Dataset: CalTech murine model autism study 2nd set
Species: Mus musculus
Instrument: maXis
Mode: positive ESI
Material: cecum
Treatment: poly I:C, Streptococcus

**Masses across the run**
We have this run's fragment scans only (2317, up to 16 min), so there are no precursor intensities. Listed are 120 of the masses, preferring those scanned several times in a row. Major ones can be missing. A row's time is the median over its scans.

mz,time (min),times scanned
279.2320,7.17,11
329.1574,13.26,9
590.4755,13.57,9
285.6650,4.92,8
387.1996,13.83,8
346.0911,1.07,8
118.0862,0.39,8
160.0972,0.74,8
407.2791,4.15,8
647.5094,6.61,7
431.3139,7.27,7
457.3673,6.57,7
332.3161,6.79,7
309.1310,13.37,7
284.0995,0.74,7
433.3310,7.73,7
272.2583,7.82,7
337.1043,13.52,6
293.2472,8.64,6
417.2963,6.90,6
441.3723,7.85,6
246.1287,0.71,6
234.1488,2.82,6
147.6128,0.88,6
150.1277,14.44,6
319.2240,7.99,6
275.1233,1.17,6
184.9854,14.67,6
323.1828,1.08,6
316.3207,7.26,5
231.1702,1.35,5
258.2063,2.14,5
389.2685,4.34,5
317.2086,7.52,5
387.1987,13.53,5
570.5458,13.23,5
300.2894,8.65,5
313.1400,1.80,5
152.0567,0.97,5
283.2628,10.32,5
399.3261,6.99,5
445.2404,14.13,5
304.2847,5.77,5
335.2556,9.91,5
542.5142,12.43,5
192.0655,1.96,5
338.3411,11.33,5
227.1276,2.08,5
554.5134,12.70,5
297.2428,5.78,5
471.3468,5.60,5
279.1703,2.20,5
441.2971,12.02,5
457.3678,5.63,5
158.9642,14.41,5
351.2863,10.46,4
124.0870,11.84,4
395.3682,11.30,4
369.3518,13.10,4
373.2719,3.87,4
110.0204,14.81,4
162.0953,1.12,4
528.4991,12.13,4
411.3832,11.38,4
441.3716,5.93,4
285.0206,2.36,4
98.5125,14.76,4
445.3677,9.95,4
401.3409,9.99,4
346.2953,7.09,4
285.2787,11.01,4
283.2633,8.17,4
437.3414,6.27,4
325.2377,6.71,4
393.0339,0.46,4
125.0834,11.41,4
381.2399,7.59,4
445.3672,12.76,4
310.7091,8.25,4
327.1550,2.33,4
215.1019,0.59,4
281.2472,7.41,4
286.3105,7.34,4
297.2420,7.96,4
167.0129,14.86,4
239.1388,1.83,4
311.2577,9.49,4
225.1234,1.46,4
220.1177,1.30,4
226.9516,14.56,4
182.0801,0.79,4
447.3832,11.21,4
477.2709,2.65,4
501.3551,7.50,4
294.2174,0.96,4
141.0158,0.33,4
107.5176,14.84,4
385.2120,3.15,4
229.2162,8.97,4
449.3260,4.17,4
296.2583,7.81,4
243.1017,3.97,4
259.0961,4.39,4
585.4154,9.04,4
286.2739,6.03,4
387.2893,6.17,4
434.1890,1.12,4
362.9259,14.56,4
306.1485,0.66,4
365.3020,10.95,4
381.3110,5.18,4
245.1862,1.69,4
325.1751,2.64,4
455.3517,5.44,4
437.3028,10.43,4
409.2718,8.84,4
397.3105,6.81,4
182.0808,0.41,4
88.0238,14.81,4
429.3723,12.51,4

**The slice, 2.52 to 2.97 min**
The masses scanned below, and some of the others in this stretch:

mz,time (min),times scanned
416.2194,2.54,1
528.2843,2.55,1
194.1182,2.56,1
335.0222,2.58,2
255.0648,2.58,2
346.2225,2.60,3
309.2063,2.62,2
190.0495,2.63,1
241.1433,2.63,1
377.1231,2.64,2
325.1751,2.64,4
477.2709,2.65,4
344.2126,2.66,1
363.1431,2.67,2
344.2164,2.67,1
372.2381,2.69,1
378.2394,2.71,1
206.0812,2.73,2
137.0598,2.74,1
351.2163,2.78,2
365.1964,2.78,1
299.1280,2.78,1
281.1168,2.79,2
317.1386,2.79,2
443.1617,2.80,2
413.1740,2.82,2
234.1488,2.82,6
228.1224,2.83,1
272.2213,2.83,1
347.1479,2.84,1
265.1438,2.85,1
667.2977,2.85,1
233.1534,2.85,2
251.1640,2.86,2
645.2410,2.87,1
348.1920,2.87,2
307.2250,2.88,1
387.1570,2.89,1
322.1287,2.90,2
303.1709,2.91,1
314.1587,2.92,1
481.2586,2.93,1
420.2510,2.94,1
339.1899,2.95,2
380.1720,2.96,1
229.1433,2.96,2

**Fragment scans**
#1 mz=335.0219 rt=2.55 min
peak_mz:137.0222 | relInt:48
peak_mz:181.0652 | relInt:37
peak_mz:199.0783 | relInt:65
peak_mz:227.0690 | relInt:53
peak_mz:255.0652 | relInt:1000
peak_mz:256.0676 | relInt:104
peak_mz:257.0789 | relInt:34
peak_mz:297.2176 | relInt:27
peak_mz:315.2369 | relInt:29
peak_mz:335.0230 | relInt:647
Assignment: Best ion formula, uncertain: C15H11O7S+. This scan alone may not settle the call.
Assigned peaks: 335.0230 precursor; 255.0652 C15H11O4+ (loss of SO3); 227.0690 C14H11O3+ (loss of CO4S); 137.0222 C7H5O3+ (loss of C8H6O4S)

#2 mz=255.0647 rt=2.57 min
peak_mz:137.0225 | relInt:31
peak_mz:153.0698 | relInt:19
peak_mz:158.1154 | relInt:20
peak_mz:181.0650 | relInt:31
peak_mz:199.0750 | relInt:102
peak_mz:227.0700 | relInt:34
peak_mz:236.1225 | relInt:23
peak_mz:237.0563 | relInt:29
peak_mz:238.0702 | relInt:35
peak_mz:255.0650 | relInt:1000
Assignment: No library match. No formula scored well. Mass differences fit CO to 227.0700, C2H2O3 to 181.0650.

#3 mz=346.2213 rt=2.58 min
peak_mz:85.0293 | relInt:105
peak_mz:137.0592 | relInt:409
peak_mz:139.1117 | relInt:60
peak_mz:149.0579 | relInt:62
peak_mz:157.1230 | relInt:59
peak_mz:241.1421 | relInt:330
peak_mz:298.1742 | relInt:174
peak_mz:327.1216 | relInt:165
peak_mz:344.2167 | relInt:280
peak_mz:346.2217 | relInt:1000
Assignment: Best ion formula, uncertain: C17H32NO6+. The call may need more than this one scan.

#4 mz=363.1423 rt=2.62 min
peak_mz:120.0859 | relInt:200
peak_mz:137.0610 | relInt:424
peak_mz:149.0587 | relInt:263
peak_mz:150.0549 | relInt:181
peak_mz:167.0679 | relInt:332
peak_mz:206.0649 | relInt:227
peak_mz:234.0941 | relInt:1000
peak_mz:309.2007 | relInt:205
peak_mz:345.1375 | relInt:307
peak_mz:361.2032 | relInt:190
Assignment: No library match. No formula scored well. Low-mass fragments fit 137.0610 C8H9O2+.

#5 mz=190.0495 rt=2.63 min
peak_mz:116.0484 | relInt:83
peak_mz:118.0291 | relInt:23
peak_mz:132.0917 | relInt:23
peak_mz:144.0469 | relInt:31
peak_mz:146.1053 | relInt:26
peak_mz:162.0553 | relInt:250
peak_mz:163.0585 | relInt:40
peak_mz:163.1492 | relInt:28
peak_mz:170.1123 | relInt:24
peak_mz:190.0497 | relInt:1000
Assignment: Ion C10H8NO3+, likely [M+H]+ of C10H7NO3; structure open.
Structure candidates for C10H7NO3 [M+H]+, most likely first: Kynurenic acid, O=C(O)c1cc(=O)c2ccccc2[nH]1 (0.34); 8-hydroxy-2-quinolinecarboxylic acid, O=C(O)c1ccc2cccc(O)c2n1 (0.12); none of these (0.54)
Assigned peaks: 190.0497 precursor; 162.0553 C9H8NO2+ (loss of CO); 118.0291 C7H4NO+ (loss of C3H4O2); 116.0484 C8H6N+ (loss of C2H2O3)

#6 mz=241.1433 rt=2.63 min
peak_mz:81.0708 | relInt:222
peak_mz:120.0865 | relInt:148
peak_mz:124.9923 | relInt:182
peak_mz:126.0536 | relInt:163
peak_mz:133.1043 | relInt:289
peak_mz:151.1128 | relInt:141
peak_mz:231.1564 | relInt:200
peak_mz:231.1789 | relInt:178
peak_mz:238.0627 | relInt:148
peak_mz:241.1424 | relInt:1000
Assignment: Best ion formula, uncertain: C13H21O4+. This scan alone may not settle the call. Some main peaks are unassigned, so the spectrum may be mixed.

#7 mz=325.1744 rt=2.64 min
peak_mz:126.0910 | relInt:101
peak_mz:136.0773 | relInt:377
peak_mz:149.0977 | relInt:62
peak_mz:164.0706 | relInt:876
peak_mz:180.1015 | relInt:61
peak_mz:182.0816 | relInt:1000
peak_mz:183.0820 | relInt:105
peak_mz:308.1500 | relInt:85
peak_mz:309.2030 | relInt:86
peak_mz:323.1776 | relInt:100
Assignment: Best ion formula, uncertain: C16H25N2O5+. The call may need more than this one scan.
Assigned peaks: 308.1500 C16H22NO5+ (loss of NH3); 182.0816 C9H12NO3+ (loss of C7H13NO2); 180.1015 C10H14NO2+ (loss of C6H11NO3); 164.0706 C9H10NO2+ (loss of C7H15NO3); 126.0910 C7H12NO+ (loss of C9H13NO4)

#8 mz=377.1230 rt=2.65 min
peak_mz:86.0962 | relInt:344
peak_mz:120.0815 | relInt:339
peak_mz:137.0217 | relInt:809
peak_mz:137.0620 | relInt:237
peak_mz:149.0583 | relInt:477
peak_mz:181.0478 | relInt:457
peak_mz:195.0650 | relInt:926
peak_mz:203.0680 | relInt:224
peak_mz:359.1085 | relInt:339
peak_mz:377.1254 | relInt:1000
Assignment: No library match. No formula scored well. Low-mass fragments fit 120.0815 C8H10N+, 86.0962 C5H12N+. Often a marker: 120.0815 (phenylalanine immonium), 86.0962 (leucine or isoleucine immonium); isomers are possible.

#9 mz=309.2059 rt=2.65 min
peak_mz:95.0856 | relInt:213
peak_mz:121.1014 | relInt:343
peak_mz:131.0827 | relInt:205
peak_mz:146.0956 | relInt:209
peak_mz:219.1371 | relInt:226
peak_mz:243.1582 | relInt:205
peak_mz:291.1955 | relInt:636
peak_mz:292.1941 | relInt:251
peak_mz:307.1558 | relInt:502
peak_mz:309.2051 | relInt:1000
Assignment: Best ion formula, uncertain: C18H29O4+. Some main peaks are unassigned, so the spectrum may be mixed.

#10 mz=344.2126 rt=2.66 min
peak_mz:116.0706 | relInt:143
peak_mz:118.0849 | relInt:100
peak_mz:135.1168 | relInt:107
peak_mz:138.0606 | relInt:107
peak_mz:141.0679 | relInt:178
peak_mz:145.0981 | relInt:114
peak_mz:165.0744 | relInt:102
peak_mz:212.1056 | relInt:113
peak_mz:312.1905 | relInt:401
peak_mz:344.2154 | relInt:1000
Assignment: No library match. No formula scored well. Low-mass fragments fit 135.1168 C10H15+, 116.0706 C5H10NO2+.

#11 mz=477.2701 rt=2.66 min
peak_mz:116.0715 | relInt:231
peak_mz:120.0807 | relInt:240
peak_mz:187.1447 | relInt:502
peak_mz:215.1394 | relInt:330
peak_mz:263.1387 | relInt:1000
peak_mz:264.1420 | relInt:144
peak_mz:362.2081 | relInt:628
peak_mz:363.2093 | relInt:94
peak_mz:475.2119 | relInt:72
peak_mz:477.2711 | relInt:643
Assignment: Ion C24H37N4O6+, likely [M+H]+ of C24H36N4O6; structure open. Likely class: Polypeptides.
Structure candidates for C24H36N4O6 [M+H]+, most likely first: CCC(C)C(NC(=O)C(N)C(C)O)C(=O)NC(Cc1ccccc1)C(=O)N1CCCC1C(=O)O (in silico) (0.11); CC(C)CC(NC(=O)C(N)C(C)O)C(=O)NC(Cc1ccccc1)C(=O)N1CCCC1C(=O)O (in silico) (0.06); none of these (0.83)
Assigned peaks: 477.2711 precursor; 362.2081 C19H28N3O4+ (loss of C5H9NO2); 263.1387 C14H19N2O3+; 215.1394 C10H19N2O3+; 187.1447 C9H19N2O2+; 120.0807 C8H10N+; 116.0715 C5H10NO2+

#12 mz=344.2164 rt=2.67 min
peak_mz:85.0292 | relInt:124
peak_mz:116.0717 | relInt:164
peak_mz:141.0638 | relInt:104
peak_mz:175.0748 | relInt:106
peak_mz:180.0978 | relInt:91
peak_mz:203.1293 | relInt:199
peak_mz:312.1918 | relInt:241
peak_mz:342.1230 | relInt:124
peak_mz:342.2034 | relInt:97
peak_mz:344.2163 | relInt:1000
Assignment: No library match. Candidate ion formulas, none certain: C16H30N3O5+ 0.11. Low-mass fragments fit 116.0717 C5H10NO2+, 85.0292 C4H5O2+.

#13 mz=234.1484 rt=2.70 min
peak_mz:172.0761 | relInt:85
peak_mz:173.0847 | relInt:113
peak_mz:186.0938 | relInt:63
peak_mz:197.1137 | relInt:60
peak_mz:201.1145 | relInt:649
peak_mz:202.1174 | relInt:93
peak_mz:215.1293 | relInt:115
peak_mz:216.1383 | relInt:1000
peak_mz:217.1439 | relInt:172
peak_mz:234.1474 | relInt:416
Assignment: Ion formula C14H20NO2+; adduct and structure open. This scan alone may not settle the call.
Assigned peaks: 234.1474 precursor; 216.1383 C14H18NO+ (loss of H2O); 215.1293 C14H17NO+•; 201.1145 C13H15NO+•; 173.0847 C11H11NO+•; 172.0761 C11H10NO+

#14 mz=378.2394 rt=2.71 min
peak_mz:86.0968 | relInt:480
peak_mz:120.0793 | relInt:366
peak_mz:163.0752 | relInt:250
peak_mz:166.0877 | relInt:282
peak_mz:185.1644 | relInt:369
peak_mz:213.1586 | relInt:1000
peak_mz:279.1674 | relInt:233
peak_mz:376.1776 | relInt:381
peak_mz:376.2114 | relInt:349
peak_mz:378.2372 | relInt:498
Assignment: Best ion formula, uncertain: C20H32N3O4+.
Structure candidates for C20H31N3O4 [M+H]+, most likely first: Val-Ile-Phe, CCC(C)C(NC(=O)C(N)C(C)C)C(=O)NC(Cc1ccccc1)C(=O)O (0.08); Leu-Val-Phe, CC(C)CC(N)C(=O)NC(C(=O)NC(Cc1ccccc1)C(=O)O)C(C)C (0.05); Ile-Val-Phe, CCC(C)C(N)C(=O)NC(C(=O)NC(Cc1ccccc1)C(=O)O)C(C)C (0.05); Val-Leu-Phe, CC(C)CC(NC(=O)C(N)C(C)C)C(=O)NC(Cc1ccccc1)C(=O)O (0.04); none of these (0.78)
Assigned peaks: 378.2372 precursor; 213.1586 C11H21N2O2+ (loss of C9H11NO2); 185.1644 C10H21N2O+ (loss of C10H11NO3); 163.0752 C10H11O2+; 86.0968 C5H12N+

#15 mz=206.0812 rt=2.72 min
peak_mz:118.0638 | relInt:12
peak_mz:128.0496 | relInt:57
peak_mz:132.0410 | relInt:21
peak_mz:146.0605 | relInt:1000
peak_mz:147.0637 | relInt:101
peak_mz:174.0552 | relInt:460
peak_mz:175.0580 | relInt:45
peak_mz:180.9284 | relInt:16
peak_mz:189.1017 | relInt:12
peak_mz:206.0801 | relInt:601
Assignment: Ion C11H12NO3+, likely [M+H]+ of C11H11NO3; structure open.
Structure candidates for C11H11NO3 [M+H]+, most likely first: Methyl oxindole-3-acetate, COC(=O)CC1C(=O)Nc2ccccc21 (0.40); none of these (0.60)
Assigned peaks: 206.0801 precursor; 174.0552 C10H8NO2+ (loss of CH4O); 146.0605 C9H8NO+ (loss of C2H4O2); 128.0496 C9H6N+ (loss of C2H6O3)

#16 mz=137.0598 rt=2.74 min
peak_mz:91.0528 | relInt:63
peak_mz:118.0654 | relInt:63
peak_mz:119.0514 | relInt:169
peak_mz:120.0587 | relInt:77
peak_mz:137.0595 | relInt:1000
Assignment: Ion C8H9O2+, likely [M+H]+ of C8H8O2; structure open.

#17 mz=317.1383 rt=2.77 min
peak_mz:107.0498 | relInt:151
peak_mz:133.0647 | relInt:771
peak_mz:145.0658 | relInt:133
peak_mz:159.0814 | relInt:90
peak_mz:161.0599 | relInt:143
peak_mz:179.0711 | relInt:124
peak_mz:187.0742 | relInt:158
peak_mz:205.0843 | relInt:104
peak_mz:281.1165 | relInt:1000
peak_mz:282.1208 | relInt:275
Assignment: Ion C18H21O5+, likely [M+H]+ of C18H20O5; structure open.
Assigned peaks: 281.1165 C18H17O3+ (loss of 2 H2O); 205.0843 C12H13O3+ (loss of C6H8O2); 187.0742 C12H11O2+ (loss of C6H10O3); 179.0711 C10H11O3+ (loss of C8H10O2); 161.0599 C10H9O2+ (loss of C8H12O3); 159.0814 C11H11O+ (loss of C7H10O4); 145.0658 C10H9O+ (loss of C8H12O4); 133.0647 C9H9O+ (loss of C9H12O4); 107.0498 C7H7O+

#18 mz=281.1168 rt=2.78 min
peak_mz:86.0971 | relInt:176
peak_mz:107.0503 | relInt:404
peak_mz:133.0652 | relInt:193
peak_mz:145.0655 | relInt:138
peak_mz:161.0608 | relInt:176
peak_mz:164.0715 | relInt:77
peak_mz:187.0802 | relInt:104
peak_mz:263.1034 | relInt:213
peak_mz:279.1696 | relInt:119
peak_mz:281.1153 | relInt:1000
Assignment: Elutes with scan 17, and together they fit one molecule, C18H20O5, as [M+H]+ there and [M+H-2H2O]+ here. From this scan alone: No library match. No formula scored well. Low-mass fragments fit 107.0503 C7H7O+, 86.0971 C5H12N+. Often a marker: 86.0971 (leucine or isoleucine immonium); isomers are possible.

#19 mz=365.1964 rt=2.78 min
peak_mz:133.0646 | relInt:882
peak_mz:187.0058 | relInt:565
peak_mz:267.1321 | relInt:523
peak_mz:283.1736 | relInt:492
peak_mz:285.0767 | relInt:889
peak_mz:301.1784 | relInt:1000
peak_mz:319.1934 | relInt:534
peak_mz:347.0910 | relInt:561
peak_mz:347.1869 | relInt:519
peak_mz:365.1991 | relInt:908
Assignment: Ion C20H29O6+, likely [M+H]+ of C20H28O6; structure open.

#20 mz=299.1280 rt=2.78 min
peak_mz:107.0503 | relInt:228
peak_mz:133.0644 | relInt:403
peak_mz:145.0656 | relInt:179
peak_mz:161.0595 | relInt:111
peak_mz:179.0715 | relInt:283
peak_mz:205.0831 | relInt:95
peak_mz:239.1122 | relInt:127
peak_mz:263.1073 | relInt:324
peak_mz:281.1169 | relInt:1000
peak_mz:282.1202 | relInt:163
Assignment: Appears at about the same time as scan 17, and together they fit one molecule, C18H20O5, as [M+H]+ there and [M+H-H2O]+ here. From this scan alone: Formula C18H18O4, ion [M+H]+. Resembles Enterolactone (O=C1OCC(Cc2cccc(O)c2)C1Cc1cccc(O)c1) but not peak for peak; possibly an isomer. (Furanoid lignans).
Assigned peaks: 281.1169 C18H17O3+ (loss of H2O); 263.1073 C18H15O2+ (loss of 2 H2O); 179.0715 C10H11O3+ (loss of C8H8O); 161.0595 C10H9O2+ (loss of C8H10O2); 145.0656 C10H9O+ (loss of C8H10O3); 133.0644 C9H9O+ (loss of C9H10O3); 107.0503 C7H7O+ (loss of C11H12O3)

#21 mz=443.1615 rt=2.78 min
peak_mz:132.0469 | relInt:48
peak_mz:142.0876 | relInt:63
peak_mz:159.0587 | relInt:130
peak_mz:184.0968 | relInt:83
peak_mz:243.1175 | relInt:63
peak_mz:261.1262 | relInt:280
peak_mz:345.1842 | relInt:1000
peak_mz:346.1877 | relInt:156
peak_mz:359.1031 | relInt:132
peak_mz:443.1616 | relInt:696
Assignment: Ion C16H32N2O8PS+, likely [M+H]+ of C16H31N2O8PS; structure open. Likely class: Carboxylic acids and derivatives.
Structure candidates for C16H31N2O8PS [M+H]+, most likely first: CCCCC(=O)SCCNC(=O)CCNC(=O)C(O)C(C)(C)COP(=O)(O)O (in silico) (0.13); CC(C)CC(=O)SCCNC(=O)CCNC(=O)C(O)C(C)(C)COP(=O)(O)O (in silico) (0.06); none of these (0.81)
Assigned peaks: 443.1616 precursor; 359.1031 C11H24N2O7PS+ (loss of C5H8O); 345.1842 C16H29N2O4S+ (loss of H3PO4); 184.0968 C9H14NO3+; 159.0587 C6H11N2OS+; 132.0469 C5H10NOS+

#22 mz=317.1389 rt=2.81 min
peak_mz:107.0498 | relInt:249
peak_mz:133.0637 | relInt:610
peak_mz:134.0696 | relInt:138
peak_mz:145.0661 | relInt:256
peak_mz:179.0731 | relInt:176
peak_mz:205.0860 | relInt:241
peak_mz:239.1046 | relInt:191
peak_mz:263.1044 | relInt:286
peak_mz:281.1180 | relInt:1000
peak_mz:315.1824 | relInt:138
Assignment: Best ion formula, uncertain: C18H21O5+. This ion alone may not settle the call.
Assigned peaks: 281.1180 C18H17O3+ (loss of 2 H2O); 205.0860 C12H13O3+ (loss of C6H8O2); 133.0637 C9H9O+ (loss of C9H12O4); 107.0498 C7H7O+

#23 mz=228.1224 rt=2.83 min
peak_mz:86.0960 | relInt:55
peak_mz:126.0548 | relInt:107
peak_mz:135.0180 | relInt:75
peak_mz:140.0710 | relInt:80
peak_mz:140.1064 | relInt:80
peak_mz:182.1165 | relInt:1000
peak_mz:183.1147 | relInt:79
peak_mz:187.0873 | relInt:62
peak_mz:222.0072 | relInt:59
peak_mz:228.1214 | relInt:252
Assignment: Ion C11H18NO4+, likely [M+H]+ of C11H17NO4; structure open. Likely class: Carboxylic acids and derivatives.
Assigned peaks: 228.1214 precursor; 182.1165 C10H16NO2+ (loss of CH2O2); 140.1064 C8H14NO+ (loss of C3H4O3); 140.0710 C7H10NO2+ (loss of C4H8O2); 126.0548 C6H8NO2+ (loss of C5H10O2); 86.0960 C5H12N+ (loss of C6H6O4)

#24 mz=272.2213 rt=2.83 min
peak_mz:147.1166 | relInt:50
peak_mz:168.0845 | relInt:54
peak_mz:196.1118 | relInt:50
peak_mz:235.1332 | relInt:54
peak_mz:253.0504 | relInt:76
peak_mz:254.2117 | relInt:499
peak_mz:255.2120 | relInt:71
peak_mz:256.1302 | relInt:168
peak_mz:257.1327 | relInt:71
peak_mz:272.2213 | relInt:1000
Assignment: Best ion formula, uncertain: C15H30NO3+.
Assigned peaks: 272.2213 precursor; 254.2117 C15H28NO2+ (loss of H2O); 147.1166 C11H15+

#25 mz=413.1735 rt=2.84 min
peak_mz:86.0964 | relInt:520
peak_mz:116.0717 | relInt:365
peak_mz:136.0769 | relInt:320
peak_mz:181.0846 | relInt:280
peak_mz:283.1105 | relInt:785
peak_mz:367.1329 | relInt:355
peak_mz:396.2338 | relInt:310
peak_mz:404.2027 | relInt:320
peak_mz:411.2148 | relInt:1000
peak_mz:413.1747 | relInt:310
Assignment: Ion C19H29N2O6S+, likely [M+H]+ of C19H28N2O6S; structure open. This scan alone may not settle the call.
Structure candidates for C19H28N2O6S [M+H]+, most likely first: CC(C)(CO)C(O)C(=O)NCCC(=O)NCCSC(=O)Cc1ccc(O)cc1 (in silico) (0.17); none of these (0.83)
Assigned peaks: 413.1747 precursor; 367.1329 C17H23N2O5S+ (loss of C2H6O); 283.1105 C13H19N2O3S+ (loss of C6H10O3); 181.0846 C10H13O3+; 136.0769 C8H10NO+; 116.0717 C5H10NO2+; 86.0964 C5H12N+

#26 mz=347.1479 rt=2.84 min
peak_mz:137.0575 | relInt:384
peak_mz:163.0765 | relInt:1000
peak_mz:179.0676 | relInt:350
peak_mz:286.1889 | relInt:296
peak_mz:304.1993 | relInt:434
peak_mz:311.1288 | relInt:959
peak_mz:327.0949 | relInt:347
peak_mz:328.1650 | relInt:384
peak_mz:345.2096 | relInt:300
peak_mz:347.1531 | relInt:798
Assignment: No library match. No formula scored well.

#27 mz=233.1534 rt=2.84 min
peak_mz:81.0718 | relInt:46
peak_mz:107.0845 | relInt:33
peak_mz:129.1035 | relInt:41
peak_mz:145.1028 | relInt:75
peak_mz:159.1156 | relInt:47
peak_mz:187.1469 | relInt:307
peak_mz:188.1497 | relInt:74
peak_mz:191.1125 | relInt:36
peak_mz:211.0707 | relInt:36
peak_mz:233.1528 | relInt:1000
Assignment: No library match. Candidate ion formulas, none certain: C15H21O2+ 0.72. Under C15H21O2+: peaks explained: 187.1469 C14H19+, 159.1156 C12H15+, 107.0845 C8H11+. Mass differences fit CH2O2 to 187.1469.

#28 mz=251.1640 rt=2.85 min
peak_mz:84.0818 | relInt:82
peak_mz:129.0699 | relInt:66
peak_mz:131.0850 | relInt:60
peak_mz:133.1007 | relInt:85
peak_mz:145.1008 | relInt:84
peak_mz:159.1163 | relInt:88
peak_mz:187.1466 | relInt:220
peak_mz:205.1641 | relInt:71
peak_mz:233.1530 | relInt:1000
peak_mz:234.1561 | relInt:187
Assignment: Ion C15H23O3+, likely [M+H]+ of C15H22O3; structure open.
Assigned peaks: 233.1530 C15H21O2+ (loss of H2O); 187.1466 C14H19+ (loss of CH2O2 + H2O); 159.1163 C12H15+ (loss of C3H8O3); 145.1008 C11H13+ (loss of C4H10O3); 133.1007 C10H13+ (loss of C5H10O3); 131.0850 C10H11+ (loss of C5H12O3); 129.0699 C10H9+

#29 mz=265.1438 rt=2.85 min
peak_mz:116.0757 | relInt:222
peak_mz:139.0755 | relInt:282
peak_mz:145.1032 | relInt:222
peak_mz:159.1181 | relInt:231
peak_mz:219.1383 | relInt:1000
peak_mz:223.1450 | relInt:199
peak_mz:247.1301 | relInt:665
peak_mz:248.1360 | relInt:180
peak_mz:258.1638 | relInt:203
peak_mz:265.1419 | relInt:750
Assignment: Ion C15H21O4+, likely [M+H]+ of C15H20O4; structure open.

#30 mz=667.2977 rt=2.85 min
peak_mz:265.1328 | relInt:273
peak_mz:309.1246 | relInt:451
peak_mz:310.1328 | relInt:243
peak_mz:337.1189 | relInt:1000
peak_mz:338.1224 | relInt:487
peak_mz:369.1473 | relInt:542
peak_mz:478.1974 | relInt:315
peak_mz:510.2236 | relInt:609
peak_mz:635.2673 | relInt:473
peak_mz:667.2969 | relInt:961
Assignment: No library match. No formula scored well. Mass differences fit CH4O to 635.2673.

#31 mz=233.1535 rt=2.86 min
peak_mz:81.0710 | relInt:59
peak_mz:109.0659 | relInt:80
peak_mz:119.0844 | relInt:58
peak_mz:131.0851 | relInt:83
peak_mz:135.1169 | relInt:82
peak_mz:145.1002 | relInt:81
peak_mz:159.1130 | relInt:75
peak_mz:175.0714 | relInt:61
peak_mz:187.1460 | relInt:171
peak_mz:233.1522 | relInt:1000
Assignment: Ion C15H21O2+, likely [M+H]+ of C15H20O2; structure open.

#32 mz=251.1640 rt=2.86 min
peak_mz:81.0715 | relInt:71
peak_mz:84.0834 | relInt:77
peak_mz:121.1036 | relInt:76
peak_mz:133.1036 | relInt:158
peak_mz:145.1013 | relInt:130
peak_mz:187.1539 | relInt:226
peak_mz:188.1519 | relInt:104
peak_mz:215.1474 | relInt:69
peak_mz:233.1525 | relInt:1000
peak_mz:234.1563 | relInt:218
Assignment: Ion C15H23O3+, likely [M+H]+ of C15H22O3; structure open. Likely class: Prenol lipids.
Assigned peaks: 233.1525 C15H21O2+ (loss of H2O); 145.1013 C11H13+ (loss of C4H10O3)

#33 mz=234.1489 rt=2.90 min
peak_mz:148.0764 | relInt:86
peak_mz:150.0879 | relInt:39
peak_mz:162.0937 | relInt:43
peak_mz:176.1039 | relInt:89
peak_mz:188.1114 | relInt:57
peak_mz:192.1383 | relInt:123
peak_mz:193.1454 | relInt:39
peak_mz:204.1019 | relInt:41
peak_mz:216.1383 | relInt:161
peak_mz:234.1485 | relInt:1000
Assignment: Ion formula C14H20NO2+; adduct and structure open.

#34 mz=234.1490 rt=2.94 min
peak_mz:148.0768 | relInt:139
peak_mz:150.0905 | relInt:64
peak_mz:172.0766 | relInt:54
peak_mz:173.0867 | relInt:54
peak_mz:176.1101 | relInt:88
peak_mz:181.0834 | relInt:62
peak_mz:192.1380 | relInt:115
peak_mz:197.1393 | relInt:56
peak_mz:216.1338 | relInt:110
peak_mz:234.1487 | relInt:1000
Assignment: Ion formula C14H20NO2+; adduct and structure open.

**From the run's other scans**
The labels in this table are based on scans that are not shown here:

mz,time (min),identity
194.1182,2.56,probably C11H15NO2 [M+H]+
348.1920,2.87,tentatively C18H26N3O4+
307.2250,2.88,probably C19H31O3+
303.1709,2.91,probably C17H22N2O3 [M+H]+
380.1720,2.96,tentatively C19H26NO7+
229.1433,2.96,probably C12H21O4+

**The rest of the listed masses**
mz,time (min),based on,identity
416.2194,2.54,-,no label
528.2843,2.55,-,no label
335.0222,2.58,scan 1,tentatively C15H11O7S+
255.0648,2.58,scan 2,no label
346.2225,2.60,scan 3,tentatively C17H32NO6+
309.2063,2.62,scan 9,tentatively C18H29O4+ (the spectrum may be mixed)
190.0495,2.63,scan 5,probably C10H7NO3 [M+H]+
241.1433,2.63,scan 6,tentatively C13H21O4+ (the spectrum may be mixed)
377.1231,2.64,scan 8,no label
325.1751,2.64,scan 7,tentatively C16H25N2O5+
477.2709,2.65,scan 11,probably C24H36N4O6 [M+H]+
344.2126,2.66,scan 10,no label
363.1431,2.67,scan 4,no label
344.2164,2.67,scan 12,no label
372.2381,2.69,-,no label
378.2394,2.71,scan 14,tentatively C20H32N3O4+
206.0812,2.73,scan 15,probably C11H11NO3 [M+H]+
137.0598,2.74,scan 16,probably C8H8O2 [M+H]+
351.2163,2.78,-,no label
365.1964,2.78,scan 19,probably C20H28O6 [M+H]+
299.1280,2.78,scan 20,"tentatively Enterolactone or an isomer, C18H18O4 [M+H]+"
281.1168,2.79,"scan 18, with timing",probably [M+H-H2O]+ of the molecule that gives 299.1280 (tentatively Enterolactone or an isomer)
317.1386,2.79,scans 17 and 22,probably C18H20O5 [M+H]+
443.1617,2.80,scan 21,probably C16H31N2O8PS [M+H]+
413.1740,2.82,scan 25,probably C19H28N2O6S [M+H]+
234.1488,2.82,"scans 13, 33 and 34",probably C14H20NO2+
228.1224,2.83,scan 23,probably C11H17NO4 [M+H]+
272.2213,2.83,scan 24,tentatively C15H30NO3+
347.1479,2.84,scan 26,no label
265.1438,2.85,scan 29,probably C15H20O4 [M+H]+
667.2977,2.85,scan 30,no label
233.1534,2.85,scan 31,probably C15H20O2 [M+H]+
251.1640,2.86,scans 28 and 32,probably C15H22O3 [M+H]+
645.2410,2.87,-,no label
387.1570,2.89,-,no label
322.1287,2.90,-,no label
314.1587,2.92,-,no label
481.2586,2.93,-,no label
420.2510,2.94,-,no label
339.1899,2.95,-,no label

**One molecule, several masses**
- At 2.78 min, 2 masses probably come from one molecule, tentatively Enterolactone or an isomer (C18H18O4): 299.1280 [M+H]+ and 281.1168 [M+H-H2O]+.